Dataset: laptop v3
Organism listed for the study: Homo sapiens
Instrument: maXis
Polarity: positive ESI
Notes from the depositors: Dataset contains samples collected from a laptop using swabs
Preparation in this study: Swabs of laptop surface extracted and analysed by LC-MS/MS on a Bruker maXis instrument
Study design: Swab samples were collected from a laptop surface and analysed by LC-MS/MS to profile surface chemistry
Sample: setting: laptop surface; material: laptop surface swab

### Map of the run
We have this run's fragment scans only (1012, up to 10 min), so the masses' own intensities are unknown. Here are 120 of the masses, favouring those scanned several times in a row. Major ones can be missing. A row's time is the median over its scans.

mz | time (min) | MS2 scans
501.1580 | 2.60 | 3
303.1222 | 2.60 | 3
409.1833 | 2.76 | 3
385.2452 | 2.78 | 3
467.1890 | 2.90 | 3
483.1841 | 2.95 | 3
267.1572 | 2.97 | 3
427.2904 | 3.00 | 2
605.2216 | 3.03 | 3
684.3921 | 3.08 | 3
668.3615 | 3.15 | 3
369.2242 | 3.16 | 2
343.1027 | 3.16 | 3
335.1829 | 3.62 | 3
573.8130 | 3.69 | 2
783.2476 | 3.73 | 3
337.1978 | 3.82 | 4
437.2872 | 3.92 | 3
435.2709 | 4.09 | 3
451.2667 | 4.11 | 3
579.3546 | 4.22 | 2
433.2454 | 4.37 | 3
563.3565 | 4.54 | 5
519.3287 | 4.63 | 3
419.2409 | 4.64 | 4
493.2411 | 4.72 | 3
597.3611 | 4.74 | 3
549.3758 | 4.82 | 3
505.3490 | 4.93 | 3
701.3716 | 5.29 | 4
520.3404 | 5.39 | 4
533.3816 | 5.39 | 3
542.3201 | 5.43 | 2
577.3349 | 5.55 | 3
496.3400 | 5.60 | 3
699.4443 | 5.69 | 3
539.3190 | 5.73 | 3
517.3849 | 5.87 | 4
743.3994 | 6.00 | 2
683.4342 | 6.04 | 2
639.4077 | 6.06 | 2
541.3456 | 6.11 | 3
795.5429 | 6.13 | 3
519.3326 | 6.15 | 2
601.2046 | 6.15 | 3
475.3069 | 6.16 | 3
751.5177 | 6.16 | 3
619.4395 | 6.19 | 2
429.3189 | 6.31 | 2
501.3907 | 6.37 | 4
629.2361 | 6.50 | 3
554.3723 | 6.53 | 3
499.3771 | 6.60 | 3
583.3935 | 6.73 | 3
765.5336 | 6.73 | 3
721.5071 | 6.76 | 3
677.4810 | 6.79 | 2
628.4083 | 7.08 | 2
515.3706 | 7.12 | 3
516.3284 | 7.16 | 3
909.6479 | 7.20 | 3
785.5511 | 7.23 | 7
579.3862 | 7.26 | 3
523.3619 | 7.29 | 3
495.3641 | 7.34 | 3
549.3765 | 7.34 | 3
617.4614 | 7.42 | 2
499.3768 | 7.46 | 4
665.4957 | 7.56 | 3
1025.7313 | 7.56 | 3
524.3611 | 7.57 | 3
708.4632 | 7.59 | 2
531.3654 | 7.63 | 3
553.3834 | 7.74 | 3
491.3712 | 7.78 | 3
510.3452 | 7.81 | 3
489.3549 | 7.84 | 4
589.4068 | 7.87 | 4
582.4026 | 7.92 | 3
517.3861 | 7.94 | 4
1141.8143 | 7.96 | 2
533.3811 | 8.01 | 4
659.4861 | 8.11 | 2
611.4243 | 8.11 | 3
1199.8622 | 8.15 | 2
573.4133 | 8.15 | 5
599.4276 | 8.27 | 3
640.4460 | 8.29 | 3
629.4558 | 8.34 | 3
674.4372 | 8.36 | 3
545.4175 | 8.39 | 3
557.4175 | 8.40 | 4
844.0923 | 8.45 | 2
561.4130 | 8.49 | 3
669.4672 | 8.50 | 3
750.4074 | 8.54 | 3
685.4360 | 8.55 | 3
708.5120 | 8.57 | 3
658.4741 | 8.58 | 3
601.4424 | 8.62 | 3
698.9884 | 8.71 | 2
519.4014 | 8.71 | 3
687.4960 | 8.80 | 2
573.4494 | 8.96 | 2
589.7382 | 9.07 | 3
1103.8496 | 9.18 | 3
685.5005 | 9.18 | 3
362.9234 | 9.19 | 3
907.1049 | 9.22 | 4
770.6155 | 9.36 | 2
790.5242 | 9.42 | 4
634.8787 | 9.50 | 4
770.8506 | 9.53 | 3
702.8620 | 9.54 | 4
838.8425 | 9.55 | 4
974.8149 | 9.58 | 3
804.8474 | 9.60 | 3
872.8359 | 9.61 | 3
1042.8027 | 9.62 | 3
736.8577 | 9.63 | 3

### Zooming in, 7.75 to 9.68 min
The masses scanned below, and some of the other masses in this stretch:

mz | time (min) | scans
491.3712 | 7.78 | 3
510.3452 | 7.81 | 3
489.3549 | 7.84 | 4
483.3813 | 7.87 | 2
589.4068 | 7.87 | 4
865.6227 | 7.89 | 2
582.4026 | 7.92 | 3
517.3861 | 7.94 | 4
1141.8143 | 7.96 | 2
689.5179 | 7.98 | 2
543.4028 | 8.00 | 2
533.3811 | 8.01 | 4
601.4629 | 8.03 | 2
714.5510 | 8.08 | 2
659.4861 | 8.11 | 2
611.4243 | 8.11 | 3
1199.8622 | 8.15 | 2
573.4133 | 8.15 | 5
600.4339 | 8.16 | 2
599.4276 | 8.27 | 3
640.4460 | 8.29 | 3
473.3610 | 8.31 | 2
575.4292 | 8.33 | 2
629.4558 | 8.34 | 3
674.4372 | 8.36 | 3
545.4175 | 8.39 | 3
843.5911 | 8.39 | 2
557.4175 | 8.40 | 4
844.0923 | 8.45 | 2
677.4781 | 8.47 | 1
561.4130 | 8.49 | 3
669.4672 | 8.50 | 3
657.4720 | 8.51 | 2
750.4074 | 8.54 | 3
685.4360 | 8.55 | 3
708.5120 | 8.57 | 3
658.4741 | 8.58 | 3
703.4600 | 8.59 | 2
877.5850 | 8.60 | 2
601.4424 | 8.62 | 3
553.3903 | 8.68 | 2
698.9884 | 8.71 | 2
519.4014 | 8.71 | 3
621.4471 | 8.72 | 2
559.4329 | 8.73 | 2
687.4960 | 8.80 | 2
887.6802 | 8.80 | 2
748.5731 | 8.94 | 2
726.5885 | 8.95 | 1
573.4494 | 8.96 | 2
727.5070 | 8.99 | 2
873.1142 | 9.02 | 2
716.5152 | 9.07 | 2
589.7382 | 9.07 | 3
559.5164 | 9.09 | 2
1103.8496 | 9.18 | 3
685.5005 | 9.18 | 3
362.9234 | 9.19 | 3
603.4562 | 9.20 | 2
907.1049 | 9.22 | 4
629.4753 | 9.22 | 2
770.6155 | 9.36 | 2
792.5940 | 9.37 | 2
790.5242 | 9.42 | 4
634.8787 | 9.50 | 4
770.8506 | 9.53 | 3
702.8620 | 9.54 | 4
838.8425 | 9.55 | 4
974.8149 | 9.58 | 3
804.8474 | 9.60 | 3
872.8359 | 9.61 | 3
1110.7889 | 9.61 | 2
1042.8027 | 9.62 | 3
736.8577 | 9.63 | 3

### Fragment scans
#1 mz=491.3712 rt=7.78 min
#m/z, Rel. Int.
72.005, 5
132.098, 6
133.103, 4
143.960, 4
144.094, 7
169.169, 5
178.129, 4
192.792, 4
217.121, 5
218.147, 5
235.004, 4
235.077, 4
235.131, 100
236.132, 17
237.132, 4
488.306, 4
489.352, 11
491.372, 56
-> Ion formula C30H51O5+; adduct and structure open. This scan alone may not settle the call.
Peak assignments:
- 217.121 C14H17O2+
- 235.131 C14H19O3+
- 491.372 C30H51O5+ (precursor)

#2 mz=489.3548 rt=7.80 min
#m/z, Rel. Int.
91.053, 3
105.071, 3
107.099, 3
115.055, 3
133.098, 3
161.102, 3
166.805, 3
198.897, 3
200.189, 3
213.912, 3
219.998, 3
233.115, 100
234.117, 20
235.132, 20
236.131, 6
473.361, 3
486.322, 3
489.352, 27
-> C28H50NaO5+; most likely C28H50O5 as [M+Na]+. No structure assigned.
Peak assignments:
- 233.115 C12H18NaO3+
- 235.132 C14H19O3+
- 489.352 C28H50NaO5+ (precursor)

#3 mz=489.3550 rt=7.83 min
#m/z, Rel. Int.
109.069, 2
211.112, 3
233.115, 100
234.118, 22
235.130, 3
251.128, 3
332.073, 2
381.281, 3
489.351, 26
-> Tentative composition C30H49O5+. This scan alone may not settle the call.

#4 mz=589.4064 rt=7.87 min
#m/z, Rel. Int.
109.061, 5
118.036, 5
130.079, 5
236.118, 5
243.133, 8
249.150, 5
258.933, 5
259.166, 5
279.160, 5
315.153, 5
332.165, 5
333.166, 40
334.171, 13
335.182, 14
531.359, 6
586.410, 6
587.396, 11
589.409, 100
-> Tentative composition C35H57O7+. This scan alone may not settle the call.

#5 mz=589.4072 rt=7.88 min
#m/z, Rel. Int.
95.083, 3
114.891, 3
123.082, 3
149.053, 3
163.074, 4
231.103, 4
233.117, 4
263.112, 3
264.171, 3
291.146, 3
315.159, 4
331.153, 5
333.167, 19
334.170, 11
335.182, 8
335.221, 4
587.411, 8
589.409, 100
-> Tentative composition C35H57O7+. This scan alone may not settle the call.

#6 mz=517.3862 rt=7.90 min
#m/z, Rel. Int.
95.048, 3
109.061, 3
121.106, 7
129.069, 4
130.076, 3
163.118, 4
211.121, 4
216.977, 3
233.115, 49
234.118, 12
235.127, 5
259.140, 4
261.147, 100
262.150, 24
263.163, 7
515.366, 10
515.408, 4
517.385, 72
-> C30H54NaO5+; most likely C30H54O5 as [M+Na]+. No structure assigned. This scan alone may not settle the call.
Peak assignments:
- 233.115 C12H18NaO3+
- 517.385 C30H54NaO5+ (precursor)

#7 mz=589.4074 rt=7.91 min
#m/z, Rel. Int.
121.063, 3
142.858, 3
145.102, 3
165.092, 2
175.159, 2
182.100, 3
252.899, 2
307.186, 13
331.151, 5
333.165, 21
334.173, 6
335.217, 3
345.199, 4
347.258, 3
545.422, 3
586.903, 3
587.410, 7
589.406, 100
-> Tentative composition C35H57O7+. This scan alone may not settle the call.

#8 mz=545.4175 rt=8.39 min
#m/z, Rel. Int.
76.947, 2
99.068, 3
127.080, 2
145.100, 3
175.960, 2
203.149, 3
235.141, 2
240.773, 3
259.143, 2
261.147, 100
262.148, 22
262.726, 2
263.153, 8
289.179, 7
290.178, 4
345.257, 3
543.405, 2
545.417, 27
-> Tentative composition C32H58NaO5+.

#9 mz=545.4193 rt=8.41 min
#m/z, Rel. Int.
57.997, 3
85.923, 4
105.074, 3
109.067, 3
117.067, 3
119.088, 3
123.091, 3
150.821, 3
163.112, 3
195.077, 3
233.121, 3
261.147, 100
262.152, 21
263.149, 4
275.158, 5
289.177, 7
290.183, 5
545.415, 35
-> Tentative composition C32H58NaO5+.
Peak assignments:
- 289.177 C16H26NaO3+
- 545.415 C32H58NaO5+ (precursor)

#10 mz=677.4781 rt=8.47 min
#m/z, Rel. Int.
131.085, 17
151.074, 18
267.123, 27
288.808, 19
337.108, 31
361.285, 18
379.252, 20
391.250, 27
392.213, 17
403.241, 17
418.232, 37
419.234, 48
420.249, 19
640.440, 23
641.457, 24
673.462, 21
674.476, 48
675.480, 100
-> Mass differences fit 2 H2O to 641.457. Fragments with one fitting formula: 131.085 C10H11+.

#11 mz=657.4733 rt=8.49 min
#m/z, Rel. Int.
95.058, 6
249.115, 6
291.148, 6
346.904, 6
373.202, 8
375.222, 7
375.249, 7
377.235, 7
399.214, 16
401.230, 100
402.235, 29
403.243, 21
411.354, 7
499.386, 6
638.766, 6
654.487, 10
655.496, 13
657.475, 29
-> C38H66NaO7+; most likely C38H66O7 as [M+Na]+. No structure assigned. This scan alone may not settle the call.
Peak assignments:
- 375.249 C21H36NaO4+
- 399.214 C22H32NaO5+
- 401.230 C22H34NaO5+
- 657.475 C38H66NaO7+ (precursor)

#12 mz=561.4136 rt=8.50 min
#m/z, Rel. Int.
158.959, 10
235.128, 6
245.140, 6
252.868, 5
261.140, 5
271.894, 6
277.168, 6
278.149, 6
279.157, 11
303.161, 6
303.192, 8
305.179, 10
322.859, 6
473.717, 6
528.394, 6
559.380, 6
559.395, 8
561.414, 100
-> Tentative composition C34H57O6+. This scan alone may not settle the call.

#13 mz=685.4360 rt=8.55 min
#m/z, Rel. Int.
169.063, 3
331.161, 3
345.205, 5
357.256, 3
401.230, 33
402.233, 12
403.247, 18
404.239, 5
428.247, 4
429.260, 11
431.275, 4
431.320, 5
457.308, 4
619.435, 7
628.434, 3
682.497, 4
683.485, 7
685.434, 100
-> Tentative composition C42H63NaO4P+. Another ion of the same compound would help confirm this.

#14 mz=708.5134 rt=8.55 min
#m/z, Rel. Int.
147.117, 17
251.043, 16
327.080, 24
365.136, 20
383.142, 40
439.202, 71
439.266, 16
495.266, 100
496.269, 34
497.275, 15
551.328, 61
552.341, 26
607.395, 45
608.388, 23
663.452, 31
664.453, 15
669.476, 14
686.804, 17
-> Mass differences fit C2H7N to 663.452. Fragments with one fitting formula: 147.117 C11H15+.

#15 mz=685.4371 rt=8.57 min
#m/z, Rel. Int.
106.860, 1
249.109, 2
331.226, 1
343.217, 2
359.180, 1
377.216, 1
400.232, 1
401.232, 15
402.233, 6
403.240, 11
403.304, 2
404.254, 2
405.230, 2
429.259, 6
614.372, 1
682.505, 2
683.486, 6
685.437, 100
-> Tentative composition C42H63NaO4P+. Another ion of the same compound would help confirm this.

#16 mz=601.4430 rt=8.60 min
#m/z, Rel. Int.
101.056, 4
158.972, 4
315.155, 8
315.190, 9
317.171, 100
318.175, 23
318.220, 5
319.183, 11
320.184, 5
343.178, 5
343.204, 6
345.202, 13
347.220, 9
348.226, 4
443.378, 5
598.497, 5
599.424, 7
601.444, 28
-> Tentative composition C37H61O6+. This scan alone may not settle the call. Much of the strong signal is not assigned to this ion.

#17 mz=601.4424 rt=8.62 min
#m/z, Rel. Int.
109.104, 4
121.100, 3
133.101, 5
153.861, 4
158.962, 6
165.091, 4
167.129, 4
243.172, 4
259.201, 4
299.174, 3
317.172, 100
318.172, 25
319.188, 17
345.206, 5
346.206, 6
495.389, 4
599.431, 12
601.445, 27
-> Tentative composition C37H61O6+. This scan alone may not settle the call.

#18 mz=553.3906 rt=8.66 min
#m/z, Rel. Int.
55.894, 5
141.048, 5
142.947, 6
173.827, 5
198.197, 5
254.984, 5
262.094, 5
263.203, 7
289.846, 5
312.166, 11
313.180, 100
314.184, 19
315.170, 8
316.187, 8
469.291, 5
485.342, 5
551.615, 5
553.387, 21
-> Tentative composition C30H58NaO5S+. This scan alone may not settle the call.
Peak assignments:
- 263.203 C14H31O2S+
- 313.180 C15H30NaO3S+
- 553.387 C30H58NaO5S+ (precursor)
Candidates for C30H58O5S [M+Na]+, with the chance of each:
- Didodecyl 3,3'-sulphinylbispropionate, CCCCCCCCCCCCOC(=O)CC[S+]([O-])CCC(=O)OCCCCCCCCCCCC 0.24
- something else 0.76

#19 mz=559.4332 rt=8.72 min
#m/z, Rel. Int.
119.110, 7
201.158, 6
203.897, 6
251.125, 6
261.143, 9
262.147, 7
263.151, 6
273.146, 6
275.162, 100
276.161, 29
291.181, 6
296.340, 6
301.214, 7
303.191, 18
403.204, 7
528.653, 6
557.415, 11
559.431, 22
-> Ion formula C35H59O5+; adduct and structure open. This scan alone may not settle the call.

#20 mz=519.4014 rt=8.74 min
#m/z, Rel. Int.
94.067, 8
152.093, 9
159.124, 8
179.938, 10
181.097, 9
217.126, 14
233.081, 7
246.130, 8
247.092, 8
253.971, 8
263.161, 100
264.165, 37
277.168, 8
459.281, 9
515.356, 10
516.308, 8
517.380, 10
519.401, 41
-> Tentative composition C32H55O5+. This scan alone may not settle the call. Much of the strong signal is not assigned to this ion.

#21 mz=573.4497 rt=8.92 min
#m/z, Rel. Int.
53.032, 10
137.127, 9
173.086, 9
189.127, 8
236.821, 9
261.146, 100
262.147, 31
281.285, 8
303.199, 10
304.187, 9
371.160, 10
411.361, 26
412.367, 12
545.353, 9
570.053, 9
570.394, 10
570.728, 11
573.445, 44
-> Tentative composition C36H61O5+. This scan alone may not settle the call. Much of the strong signal is not assigned to this ion.

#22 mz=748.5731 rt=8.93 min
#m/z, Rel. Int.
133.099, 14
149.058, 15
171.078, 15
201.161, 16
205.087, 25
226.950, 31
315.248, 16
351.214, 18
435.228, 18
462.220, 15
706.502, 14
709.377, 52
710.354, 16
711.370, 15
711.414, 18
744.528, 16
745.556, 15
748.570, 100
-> Tentative composition C42H79NNaO8+. Another ion of the same compound would help confirm this.

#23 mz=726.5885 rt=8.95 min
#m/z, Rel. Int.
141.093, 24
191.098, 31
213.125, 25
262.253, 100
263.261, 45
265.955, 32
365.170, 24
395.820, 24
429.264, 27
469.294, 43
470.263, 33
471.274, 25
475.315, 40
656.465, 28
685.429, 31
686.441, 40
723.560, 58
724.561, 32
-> A weak lead: HexCer 36:2;O2, C42H79NO8, [M+H]+. Much of the strong signal is not assigned to this ion.

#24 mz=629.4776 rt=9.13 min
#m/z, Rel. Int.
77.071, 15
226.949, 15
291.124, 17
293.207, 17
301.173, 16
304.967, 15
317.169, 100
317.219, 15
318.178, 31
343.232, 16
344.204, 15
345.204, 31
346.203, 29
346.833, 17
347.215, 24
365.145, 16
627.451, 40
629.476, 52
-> Tentative composition C39H65O6+. This scan alone may not settle the call. Much of the strong signal is not assigned to this ion.

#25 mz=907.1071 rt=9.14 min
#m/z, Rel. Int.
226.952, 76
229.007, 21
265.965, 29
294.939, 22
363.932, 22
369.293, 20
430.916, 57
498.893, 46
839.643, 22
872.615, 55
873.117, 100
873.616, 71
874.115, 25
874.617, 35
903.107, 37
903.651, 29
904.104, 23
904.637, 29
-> Mass differences fit H2S to 873.117.

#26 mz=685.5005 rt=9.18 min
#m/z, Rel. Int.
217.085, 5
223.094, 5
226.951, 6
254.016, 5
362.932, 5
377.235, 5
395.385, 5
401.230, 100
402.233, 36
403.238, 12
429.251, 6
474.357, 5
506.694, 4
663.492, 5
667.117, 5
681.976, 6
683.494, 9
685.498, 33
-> Tentative composition C40H70NaO7+.
Peak assignments:
- 217.085 C13H13O3+
- 223.094 C10H16NaO4+
- 401.230 C22H34NaO5+

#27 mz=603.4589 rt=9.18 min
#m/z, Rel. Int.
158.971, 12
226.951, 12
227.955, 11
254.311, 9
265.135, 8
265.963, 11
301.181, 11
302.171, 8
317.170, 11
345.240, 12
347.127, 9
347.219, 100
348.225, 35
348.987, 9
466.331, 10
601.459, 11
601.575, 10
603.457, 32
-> Tentative composition C35H64NaO6+.
Peak assignments:
- 301.181 C19H25O3+
- 317.170 C17H26NaO4+
- 345.240 C20H34NaO3+
- 347.219 C19H32NaO4+
- 603.457 C35H64NaO6+ (precursor)

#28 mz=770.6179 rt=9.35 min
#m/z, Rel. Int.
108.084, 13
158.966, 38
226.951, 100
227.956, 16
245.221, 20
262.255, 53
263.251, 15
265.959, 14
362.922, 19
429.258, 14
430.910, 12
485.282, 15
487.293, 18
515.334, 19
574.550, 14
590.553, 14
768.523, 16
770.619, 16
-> Ion formula C44H84NO9+; adduct and structure open. This scan alone may not settle the call. Much of the strong signal is not assigned to this ion.

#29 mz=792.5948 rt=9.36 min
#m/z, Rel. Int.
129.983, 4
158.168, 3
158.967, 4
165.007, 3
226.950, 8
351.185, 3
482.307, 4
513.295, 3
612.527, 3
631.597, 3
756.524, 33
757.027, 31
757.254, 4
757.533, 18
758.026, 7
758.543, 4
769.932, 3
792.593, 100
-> Tentative composition C44H83NNaO9+. Another ion of the same compound would help confirm this.

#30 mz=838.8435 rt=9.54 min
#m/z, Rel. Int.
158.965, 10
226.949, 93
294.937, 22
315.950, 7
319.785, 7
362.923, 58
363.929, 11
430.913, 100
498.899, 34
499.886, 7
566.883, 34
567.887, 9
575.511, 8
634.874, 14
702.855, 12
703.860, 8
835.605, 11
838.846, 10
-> Likely salt cluster ion.

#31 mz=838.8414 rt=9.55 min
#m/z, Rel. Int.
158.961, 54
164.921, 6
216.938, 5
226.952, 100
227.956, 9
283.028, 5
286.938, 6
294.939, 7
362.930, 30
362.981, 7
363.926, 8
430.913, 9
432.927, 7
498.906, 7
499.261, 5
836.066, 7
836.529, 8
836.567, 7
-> Likely salt cluster ion. This scan alone may not settle the call.

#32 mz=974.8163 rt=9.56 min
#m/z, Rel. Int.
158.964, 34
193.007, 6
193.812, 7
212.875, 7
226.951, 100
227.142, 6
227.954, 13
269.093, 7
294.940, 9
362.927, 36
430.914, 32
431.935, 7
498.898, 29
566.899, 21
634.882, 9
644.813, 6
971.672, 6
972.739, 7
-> Tentative composition C63H108NO6+. Much of the strong signal is not assigned to this ion.

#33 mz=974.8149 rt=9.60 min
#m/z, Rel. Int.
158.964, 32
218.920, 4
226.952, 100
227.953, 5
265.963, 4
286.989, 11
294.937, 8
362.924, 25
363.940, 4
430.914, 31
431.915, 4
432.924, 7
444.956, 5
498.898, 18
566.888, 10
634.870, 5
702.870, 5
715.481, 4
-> Likely salt cluster ion.

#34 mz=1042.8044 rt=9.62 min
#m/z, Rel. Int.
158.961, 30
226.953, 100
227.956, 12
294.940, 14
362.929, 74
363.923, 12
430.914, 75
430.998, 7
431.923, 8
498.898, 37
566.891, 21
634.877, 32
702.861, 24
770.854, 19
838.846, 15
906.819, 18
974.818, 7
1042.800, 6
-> Tentative composition C64H109NNaO8+. Another ion of the same compound would help confirm this. Much of the strong signal is not assigned to this ion.

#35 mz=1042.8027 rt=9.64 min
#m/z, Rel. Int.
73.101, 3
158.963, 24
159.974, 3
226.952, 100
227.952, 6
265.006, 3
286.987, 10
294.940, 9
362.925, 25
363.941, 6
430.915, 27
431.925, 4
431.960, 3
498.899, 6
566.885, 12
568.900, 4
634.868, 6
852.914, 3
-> Likely salt cluster ion.

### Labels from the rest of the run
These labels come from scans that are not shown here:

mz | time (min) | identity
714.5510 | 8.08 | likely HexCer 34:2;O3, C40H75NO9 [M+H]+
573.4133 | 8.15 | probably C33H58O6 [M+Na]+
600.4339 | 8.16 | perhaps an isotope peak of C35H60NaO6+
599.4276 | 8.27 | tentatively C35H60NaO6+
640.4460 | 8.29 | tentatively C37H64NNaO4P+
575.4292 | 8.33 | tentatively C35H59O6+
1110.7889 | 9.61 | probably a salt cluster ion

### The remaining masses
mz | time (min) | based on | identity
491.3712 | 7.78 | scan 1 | probably C30H51O5+
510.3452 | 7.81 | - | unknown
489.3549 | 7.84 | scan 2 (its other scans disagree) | probably C28H50O5 [M+Na]+
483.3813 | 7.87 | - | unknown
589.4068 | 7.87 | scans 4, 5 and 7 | tentatively C35H57O7+
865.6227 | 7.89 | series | probably an ethoxylated polymer, in a series with steps of C2H4O
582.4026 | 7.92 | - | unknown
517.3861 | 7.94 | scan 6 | probably C30H54O5 [M+Na]+
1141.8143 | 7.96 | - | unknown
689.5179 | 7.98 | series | probably an ethoxylated polymer, in a series with steps of C2H4O
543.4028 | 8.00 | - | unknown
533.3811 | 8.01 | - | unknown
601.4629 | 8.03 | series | probably an ethoxylated polymer, in a series with steps of C2H4O
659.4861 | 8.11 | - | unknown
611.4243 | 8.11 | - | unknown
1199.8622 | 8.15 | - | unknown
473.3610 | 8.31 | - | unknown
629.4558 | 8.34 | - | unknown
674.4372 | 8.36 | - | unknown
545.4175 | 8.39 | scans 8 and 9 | tentatively C32H58NaO5+
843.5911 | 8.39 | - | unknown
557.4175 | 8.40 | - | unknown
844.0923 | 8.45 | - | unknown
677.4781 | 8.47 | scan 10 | unknown
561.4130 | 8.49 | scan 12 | tentatively C34H57O6+
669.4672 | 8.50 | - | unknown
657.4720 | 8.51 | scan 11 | probably C38H66O7 [M+Na]+
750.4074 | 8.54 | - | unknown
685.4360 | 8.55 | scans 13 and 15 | tentatively C42H63NaO4P+
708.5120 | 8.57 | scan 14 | unknown
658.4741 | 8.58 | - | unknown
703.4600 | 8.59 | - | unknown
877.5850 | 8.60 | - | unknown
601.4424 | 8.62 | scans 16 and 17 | tentatively C37H61O6+ (the spectrum may be mixed)
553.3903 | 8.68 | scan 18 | tentatively C30H58NaO5S+
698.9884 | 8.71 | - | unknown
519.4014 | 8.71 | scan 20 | tentatively C32H55O5+ (the spectrum may be mixed)
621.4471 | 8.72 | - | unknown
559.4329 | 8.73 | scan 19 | probably C35H59O5+
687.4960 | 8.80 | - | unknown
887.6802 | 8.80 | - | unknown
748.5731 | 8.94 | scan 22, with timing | probably [M+Na]+ of the molecule that gives 726.5885 (tentatively HexCer 36:2;O2)
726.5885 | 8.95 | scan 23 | tentatively HexCer 36:2;O2, C42H79NO8 [M+H]+ (the spectrum may be mixed)
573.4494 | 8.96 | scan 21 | tentatively C36H61O5+ (the spectrum may be mixed)
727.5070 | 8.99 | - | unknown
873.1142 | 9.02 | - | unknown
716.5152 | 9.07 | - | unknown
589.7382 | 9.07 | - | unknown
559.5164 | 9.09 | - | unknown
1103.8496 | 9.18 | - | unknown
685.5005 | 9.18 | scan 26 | tentatively C40H70NaO7+
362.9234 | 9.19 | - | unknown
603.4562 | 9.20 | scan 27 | tentatively C35H64NaO6+
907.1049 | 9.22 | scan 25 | unknown
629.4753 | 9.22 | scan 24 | tentatively C39H65O6+ (the spectrum may be mixed)
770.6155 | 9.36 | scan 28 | probably C44H84NO9+ (the spectrum may be mixed)
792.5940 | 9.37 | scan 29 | tentatively C44H83NNaO9+
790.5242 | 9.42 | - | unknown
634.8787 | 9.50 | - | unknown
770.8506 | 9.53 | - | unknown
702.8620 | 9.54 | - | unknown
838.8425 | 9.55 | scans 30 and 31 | probably a salt cluster ion
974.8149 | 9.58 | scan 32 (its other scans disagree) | tentatively C63H108NO6+ (the spectrum may be mixed)
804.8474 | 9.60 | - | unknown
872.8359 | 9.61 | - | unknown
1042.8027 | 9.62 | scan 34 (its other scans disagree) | tentatively C64H109NNaO8+ (the spectrum may be mixed)
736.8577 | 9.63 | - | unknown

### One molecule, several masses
- At 8.95 min, 2 masses probably come from one molecule, tentatively HexCer 36:2;O2 (C42H79NO8): 726.5885 [M+H]+ and 748.5731 [M+Na]+.